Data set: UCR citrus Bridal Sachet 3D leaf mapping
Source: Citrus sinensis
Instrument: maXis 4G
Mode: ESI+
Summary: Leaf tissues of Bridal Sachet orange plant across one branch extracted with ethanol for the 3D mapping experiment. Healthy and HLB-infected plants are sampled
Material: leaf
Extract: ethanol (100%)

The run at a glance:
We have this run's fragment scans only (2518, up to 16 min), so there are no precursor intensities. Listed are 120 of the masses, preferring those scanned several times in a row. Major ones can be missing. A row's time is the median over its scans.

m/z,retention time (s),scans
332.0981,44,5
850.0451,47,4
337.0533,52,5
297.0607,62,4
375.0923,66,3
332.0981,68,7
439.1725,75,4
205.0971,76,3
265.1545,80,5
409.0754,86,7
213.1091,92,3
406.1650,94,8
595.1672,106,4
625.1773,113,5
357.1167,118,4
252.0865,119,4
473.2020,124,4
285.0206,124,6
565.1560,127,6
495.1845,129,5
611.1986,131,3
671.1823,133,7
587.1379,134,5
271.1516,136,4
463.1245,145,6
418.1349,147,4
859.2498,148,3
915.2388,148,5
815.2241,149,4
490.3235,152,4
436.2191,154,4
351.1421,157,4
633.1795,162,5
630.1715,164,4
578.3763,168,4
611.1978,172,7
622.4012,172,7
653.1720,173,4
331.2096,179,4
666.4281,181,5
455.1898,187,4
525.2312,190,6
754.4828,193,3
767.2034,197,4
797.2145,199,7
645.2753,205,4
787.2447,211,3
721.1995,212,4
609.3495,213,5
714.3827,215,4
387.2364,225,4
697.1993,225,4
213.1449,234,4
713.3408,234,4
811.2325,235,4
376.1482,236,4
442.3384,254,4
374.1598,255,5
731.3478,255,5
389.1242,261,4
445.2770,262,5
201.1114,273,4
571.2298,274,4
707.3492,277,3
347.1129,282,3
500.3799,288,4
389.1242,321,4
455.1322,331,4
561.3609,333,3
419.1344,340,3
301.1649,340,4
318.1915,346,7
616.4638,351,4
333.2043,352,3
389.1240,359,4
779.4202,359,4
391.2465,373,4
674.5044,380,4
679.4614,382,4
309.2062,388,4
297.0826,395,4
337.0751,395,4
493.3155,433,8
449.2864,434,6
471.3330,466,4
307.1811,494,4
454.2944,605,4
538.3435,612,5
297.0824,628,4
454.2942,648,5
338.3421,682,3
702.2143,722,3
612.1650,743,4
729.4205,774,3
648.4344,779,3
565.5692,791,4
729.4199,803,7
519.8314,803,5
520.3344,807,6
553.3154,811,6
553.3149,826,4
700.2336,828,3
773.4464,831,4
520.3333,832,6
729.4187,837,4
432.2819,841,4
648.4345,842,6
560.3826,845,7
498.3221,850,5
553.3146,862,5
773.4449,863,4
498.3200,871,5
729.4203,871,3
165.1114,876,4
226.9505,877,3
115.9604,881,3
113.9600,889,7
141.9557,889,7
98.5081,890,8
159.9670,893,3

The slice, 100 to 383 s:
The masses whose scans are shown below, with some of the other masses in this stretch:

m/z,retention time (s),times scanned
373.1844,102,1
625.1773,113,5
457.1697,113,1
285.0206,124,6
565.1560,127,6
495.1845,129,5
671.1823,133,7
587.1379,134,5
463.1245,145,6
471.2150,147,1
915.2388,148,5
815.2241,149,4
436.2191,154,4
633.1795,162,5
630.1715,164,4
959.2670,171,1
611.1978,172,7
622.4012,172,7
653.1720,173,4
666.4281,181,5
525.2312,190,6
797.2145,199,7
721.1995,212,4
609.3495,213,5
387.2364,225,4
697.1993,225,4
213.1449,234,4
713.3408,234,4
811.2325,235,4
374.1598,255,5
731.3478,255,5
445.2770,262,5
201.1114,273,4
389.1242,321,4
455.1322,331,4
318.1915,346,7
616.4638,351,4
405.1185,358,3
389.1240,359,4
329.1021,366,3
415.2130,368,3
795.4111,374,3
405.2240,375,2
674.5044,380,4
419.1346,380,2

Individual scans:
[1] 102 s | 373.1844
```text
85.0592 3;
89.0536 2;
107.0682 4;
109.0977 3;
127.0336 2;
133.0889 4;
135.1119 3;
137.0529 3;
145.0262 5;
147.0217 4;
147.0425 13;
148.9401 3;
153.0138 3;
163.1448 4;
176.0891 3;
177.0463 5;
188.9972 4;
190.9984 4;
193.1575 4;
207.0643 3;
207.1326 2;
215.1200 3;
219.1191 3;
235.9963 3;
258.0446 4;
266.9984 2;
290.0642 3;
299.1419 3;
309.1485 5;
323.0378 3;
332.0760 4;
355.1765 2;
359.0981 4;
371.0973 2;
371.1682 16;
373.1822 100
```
Best ion formula, uncertain: C18H29O8+. This spectrum alone may not be enough to confirm it.

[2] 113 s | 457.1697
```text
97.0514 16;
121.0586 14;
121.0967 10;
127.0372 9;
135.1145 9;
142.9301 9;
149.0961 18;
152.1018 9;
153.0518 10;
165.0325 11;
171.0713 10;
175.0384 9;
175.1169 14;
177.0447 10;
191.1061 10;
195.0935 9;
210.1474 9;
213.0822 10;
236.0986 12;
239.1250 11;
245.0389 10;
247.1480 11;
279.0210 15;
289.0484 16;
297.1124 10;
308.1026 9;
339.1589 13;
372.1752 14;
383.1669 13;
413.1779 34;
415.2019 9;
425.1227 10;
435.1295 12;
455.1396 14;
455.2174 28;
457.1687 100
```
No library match. No confident formula. Losses from the precursor: CO2 to 413.1779, C2H2O3 to 383.1669.

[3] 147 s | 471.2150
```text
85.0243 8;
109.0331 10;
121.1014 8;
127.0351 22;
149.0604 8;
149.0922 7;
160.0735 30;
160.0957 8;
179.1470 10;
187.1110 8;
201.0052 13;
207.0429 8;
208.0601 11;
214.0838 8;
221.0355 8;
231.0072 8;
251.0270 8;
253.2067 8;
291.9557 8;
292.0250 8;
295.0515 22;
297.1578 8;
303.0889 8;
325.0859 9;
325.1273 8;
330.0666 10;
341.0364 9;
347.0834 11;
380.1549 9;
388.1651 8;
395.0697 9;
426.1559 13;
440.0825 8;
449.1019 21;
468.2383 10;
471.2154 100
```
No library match. No confident formula. Losses from the precursor: C2H7N to 426.1559. Low-mass fragments fit 121.1014 C9H13+.

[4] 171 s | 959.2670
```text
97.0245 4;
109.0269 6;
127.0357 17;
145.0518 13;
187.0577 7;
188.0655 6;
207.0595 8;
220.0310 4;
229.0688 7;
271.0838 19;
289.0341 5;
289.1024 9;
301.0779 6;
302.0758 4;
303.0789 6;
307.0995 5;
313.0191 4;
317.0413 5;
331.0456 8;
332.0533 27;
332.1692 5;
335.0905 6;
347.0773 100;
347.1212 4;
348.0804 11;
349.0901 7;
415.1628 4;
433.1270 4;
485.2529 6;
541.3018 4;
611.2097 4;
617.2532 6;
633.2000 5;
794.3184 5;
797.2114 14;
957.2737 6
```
Best ion formula, uncertain: C41H51O26+.
Annotated peaks: m/z 797.2114 C35H41O21+ (C6H10O5 lost) | m/z 611.2097 C32H35O12+ | m/z 433.1270 C25H21O7+ | m/z 349.0901 C17H17O8+ | m/z 347.0773 C17H15O8+ | m/z 335.0905 C20H15O5+ | m/z 331.0456 C16H11O8+ | m/z 313.0191 C12H9O10+ | m/z 307.0995 C12H19O9+ | m/z 301.0779 C9H17O11+ | m/z 289.1024 C23H13+ | m/z 289.0341 C14H9O7+ | m/z 229.0688 C10H13O6+ | m/z 187.0577 C8H11O5+ | m/z 109.0269 C6H5O2+

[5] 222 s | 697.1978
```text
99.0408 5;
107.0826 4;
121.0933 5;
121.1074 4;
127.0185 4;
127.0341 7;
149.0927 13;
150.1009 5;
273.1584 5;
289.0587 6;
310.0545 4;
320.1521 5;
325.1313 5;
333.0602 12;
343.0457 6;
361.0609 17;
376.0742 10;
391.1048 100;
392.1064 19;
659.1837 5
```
Likely formula C31H36O18 ([M+H]+, ion C31H37O18+).
Annotated peaks: m/z 659.1837 C28H35O18+ (C3H2 lost) | m/z 391.1048 C12H23O14+ | m/z 343.0457 C17H11O8+ | m/z 333.0602 C16H13O8+
Candidates for C31H36O18 [M+H]+, with the chance of each: COc1cc(-c2oc3c(OC)c(O)c(OC)c(OC)c3c(=O)c2OC2OC(COC(=O)CC(C)(O)CC(=O)O)C(O)C(O)C2O)ccc1O 0.38 | something else 0.62

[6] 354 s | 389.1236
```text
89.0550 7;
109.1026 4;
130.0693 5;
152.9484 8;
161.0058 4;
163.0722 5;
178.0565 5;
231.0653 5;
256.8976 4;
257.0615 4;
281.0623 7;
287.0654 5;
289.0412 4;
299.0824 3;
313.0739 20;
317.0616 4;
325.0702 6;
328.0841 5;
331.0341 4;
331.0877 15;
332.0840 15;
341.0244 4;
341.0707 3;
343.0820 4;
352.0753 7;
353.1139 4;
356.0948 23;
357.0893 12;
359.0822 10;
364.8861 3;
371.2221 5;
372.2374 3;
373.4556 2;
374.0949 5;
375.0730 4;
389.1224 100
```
Ion formula C20H21O8+; adduct and structure open. A better scan would help confirm this.

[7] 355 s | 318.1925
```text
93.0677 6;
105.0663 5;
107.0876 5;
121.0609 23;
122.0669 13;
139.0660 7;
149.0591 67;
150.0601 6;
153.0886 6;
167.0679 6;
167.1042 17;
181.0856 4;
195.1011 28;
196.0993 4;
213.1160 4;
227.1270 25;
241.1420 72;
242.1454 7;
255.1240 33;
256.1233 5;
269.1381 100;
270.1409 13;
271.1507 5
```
Likely formula C15H24O6 ([M+NH4]+, ion C15H28NO6+). A better scan would help confirm this.
Annotated peaks: m/z 271.1507 C14H23O5+ (CH5NO lost) | m/z 269.1381 C14H21O5+ | m/z 255.1240 C13H19O5+ | m/z 241.1420 C13H21O4+ (C2H7NO2 lost) | m/z 227.1270 C12H19O4+ (C3H9NO2 lost) | m/z 149.0591 C9H9O2+

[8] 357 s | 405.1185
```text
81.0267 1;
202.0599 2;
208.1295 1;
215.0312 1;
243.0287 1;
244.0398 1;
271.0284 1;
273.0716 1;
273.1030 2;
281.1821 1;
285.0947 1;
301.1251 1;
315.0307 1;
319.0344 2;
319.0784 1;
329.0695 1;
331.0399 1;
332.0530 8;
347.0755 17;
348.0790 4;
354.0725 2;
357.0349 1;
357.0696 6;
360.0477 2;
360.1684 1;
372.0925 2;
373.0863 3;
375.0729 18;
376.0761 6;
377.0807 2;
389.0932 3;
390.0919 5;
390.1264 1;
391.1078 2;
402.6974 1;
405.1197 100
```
Likely formula C20H20O9 ([M+H]+, ion C20H21O9+).
Annotated peaks: m/z 405.1197 C20H21O9+ (precursor) | m/z 375.0729 C18H15O9+ (C2H6 lost) | m/z 347.0755 C17H15O8+ (C3H6O lost) | m/z 319.0784 C16H15O7+ (C4H6O2 lost) | m/z 285.0947 C13H17O7+ (C7H4O2 lost) | m/z 243.0287 C13H7O5+ (C7H14O4 lost) | m/z 215.0312 C12H7O4+ (C8H14O5 lost)
Candidates for C20H20O9 [M+H]+, with the chance of each: 5,4'-Dihydroxy-3,6,7,8,3'-pentamethoxyflavone, COc1cc(-c2oc3c(OC)c(OC)c(OC)c(O)c3c(=O)c2OC)ccc1O 0.14 | 5,3'-dihydroxy-3,6,7,8,4'-pentamethoxyflavone, COc1ccc(-c2oc3c(OC)c(OC)c(OC)c(O)c3c(=O)c2OC)cc1O 0.13 | COc1ccc(-c2oc3c(OC)c(OC)c(O)c(O)c3c(=O)c2OC)cc1OC 0.06 | COc1cc(-c2oc3c(OC)c(OC)c(O)c(OC)c3c(=O)c2OC)ccc1O 0.04 | COc1cc(-c2oc3c(OC)c(OC)c(OC)c(OC)c3c(=O)c2O)ccc1O 0.03 | something else 0.60

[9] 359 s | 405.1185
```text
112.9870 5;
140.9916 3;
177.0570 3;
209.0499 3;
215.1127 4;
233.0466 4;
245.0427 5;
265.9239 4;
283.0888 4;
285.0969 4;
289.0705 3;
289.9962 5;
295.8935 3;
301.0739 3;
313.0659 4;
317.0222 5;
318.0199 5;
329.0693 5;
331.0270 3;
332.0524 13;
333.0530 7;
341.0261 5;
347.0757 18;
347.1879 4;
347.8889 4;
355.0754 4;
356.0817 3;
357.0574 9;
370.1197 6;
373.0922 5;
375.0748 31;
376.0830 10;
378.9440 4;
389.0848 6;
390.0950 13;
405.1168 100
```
Likely formula C20H20O9 ([M+H]+, ion C20H21O9+).

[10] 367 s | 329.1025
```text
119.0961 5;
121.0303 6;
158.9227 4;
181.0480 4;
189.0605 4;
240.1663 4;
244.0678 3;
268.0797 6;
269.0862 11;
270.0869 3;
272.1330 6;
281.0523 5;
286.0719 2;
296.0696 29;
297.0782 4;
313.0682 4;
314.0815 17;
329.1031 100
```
Likely formula C18H16O6 ([M+H]+, ion C18H17O6+).

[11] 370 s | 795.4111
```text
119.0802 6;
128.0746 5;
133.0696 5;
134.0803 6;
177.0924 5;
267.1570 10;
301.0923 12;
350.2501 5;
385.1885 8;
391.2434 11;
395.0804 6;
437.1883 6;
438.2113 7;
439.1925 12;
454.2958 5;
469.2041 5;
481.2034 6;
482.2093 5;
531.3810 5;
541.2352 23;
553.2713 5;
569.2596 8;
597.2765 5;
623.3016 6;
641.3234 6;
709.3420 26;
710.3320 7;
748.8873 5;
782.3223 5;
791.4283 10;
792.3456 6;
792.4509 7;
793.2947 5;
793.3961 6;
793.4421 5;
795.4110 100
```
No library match. No confident formula. Low-mass fragments fit 134.0803 C5H12NO3+, 119.0802 C4H11N2O2+.

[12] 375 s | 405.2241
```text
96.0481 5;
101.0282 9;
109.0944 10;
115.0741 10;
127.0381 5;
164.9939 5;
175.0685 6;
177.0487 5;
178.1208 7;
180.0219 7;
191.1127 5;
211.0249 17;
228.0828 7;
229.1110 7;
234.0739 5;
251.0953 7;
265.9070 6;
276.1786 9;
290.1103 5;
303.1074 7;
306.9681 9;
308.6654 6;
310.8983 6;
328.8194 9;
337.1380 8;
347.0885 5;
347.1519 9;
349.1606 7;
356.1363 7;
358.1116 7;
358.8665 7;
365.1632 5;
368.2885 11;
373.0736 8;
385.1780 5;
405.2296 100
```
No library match. No confident formula. Losses from the precursor: C4H8 to 349.1606, C5H7NO3 to 276.1786.

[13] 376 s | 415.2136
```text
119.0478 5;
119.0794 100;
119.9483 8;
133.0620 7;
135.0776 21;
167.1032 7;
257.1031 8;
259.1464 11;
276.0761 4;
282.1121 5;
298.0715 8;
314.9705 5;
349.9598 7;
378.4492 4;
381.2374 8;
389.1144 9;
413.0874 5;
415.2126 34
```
Best ion formula, uncertain: C24H31O6+. A better scan would help confirm this. Some main peaks are unassigned, so the spectrum may be mixed.

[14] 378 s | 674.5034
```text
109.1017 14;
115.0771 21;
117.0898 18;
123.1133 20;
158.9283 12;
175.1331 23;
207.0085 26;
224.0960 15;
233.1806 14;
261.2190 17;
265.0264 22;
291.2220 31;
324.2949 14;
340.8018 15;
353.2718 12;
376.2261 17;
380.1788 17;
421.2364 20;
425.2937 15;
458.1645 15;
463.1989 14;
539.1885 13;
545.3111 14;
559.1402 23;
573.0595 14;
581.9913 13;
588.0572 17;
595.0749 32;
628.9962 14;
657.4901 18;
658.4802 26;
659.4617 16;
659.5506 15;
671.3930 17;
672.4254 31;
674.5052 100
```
Ion formula C33H72NO12+; adduct and structure open. This ion alone may not settle the call. Some main peaks are unassigned, so the spectrum may be mixed.

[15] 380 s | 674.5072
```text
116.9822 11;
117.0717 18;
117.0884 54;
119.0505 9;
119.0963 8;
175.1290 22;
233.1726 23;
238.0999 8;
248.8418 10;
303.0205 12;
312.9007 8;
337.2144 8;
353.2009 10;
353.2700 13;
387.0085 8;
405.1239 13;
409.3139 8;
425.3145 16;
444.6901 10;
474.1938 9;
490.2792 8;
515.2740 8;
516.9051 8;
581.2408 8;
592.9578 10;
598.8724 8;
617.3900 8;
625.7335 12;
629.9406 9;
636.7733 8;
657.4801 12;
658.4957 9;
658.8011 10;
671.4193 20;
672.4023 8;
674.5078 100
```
Ion formula C33H72NO12+; adduct and structure open. This ion alone may not settle the call.

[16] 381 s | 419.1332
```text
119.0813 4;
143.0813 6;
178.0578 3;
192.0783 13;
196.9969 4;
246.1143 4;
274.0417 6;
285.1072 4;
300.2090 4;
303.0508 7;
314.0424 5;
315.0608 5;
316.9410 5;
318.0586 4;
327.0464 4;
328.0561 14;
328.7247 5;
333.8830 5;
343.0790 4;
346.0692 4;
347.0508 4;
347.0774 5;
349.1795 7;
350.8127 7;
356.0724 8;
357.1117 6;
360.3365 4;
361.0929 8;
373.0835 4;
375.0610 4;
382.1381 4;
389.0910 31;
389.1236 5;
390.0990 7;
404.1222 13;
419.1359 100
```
Ion formula C21H23O9+; adduct and structure open. A better scan would help confirm this.

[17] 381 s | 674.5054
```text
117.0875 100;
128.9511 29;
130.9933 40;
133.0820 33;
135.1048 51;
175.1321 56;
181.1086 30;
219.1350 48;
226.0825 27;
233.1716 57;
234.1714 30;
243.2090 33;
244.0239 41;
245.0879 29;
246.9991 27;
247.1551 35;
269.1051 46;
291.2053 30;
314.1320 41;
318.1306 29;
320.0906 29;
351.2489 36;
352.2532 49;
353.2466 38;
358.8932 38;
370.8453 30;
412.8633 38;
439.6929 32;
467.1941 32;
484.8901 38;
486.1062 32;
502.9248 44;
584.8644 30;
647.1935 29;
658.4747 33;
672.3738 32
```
Ion formula C33H72NO12+; adduct and structure open. This ion alone may not settle the call.

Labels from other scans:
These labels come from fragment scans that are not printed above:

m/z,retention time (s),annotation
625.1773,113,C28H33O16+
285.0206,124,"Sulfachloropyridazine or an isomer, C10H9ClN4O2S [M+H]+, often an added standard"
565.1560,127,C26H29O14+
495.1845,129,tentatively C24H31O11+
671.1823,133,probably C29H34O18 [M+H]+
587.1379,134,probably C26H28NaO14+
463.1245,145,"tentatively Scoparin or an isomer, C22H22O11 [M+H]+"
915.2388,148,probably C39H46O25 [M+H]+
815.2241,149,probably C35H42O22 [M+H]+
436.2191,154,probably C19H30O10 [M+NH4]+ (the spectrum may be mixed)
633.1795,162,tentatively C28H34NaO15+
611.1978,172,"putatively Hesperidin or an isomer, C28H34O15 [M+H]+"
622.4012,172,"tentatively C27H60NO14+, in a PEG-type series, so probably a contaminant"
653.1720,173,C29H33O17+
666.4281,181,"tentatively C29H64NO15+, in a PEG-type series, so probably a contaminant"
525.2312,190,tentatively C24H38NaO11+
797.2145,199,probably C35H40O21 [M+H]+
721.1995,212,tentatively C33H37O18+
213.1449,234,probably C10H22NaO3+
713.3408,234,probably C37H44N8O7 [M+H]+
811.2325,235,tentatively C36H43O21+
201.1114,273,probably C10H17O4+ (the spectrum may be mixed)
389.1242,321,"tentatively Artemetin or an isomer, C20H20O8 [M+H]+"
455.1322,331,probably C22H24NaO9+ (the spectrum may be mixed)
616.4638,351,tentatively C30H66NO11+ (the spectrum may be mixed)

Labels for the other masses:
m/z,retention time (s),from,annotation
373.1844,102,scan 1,tentatively C18H29O8+
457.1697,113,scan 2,unknown
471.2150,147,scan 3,unknown
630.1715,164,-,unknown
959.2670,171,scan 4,tentatively C41H51O26+
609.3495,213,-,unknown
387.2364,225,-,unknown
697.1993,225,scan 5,probably C31H36O18 [M+H]+
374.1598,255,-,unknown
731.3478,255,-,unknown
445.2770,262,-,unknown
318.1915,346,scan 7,probably C15H24O6 [M+NH4]+
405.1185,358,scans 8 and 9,probably C20H20O9 [M+H]+
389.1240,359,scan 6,probably C20H21O8+
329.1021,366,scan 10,probably C18H16O6 [M+H]+
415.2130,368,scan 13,tentatively C24H31O6+ (the spectrum may be mixed)
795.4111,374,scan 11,unknown
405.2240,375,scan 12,unknown
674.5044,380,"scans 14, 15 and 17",probably C33H72NO12+ (the spectrum may be mixed)
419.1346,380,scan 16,probably C21H23O9+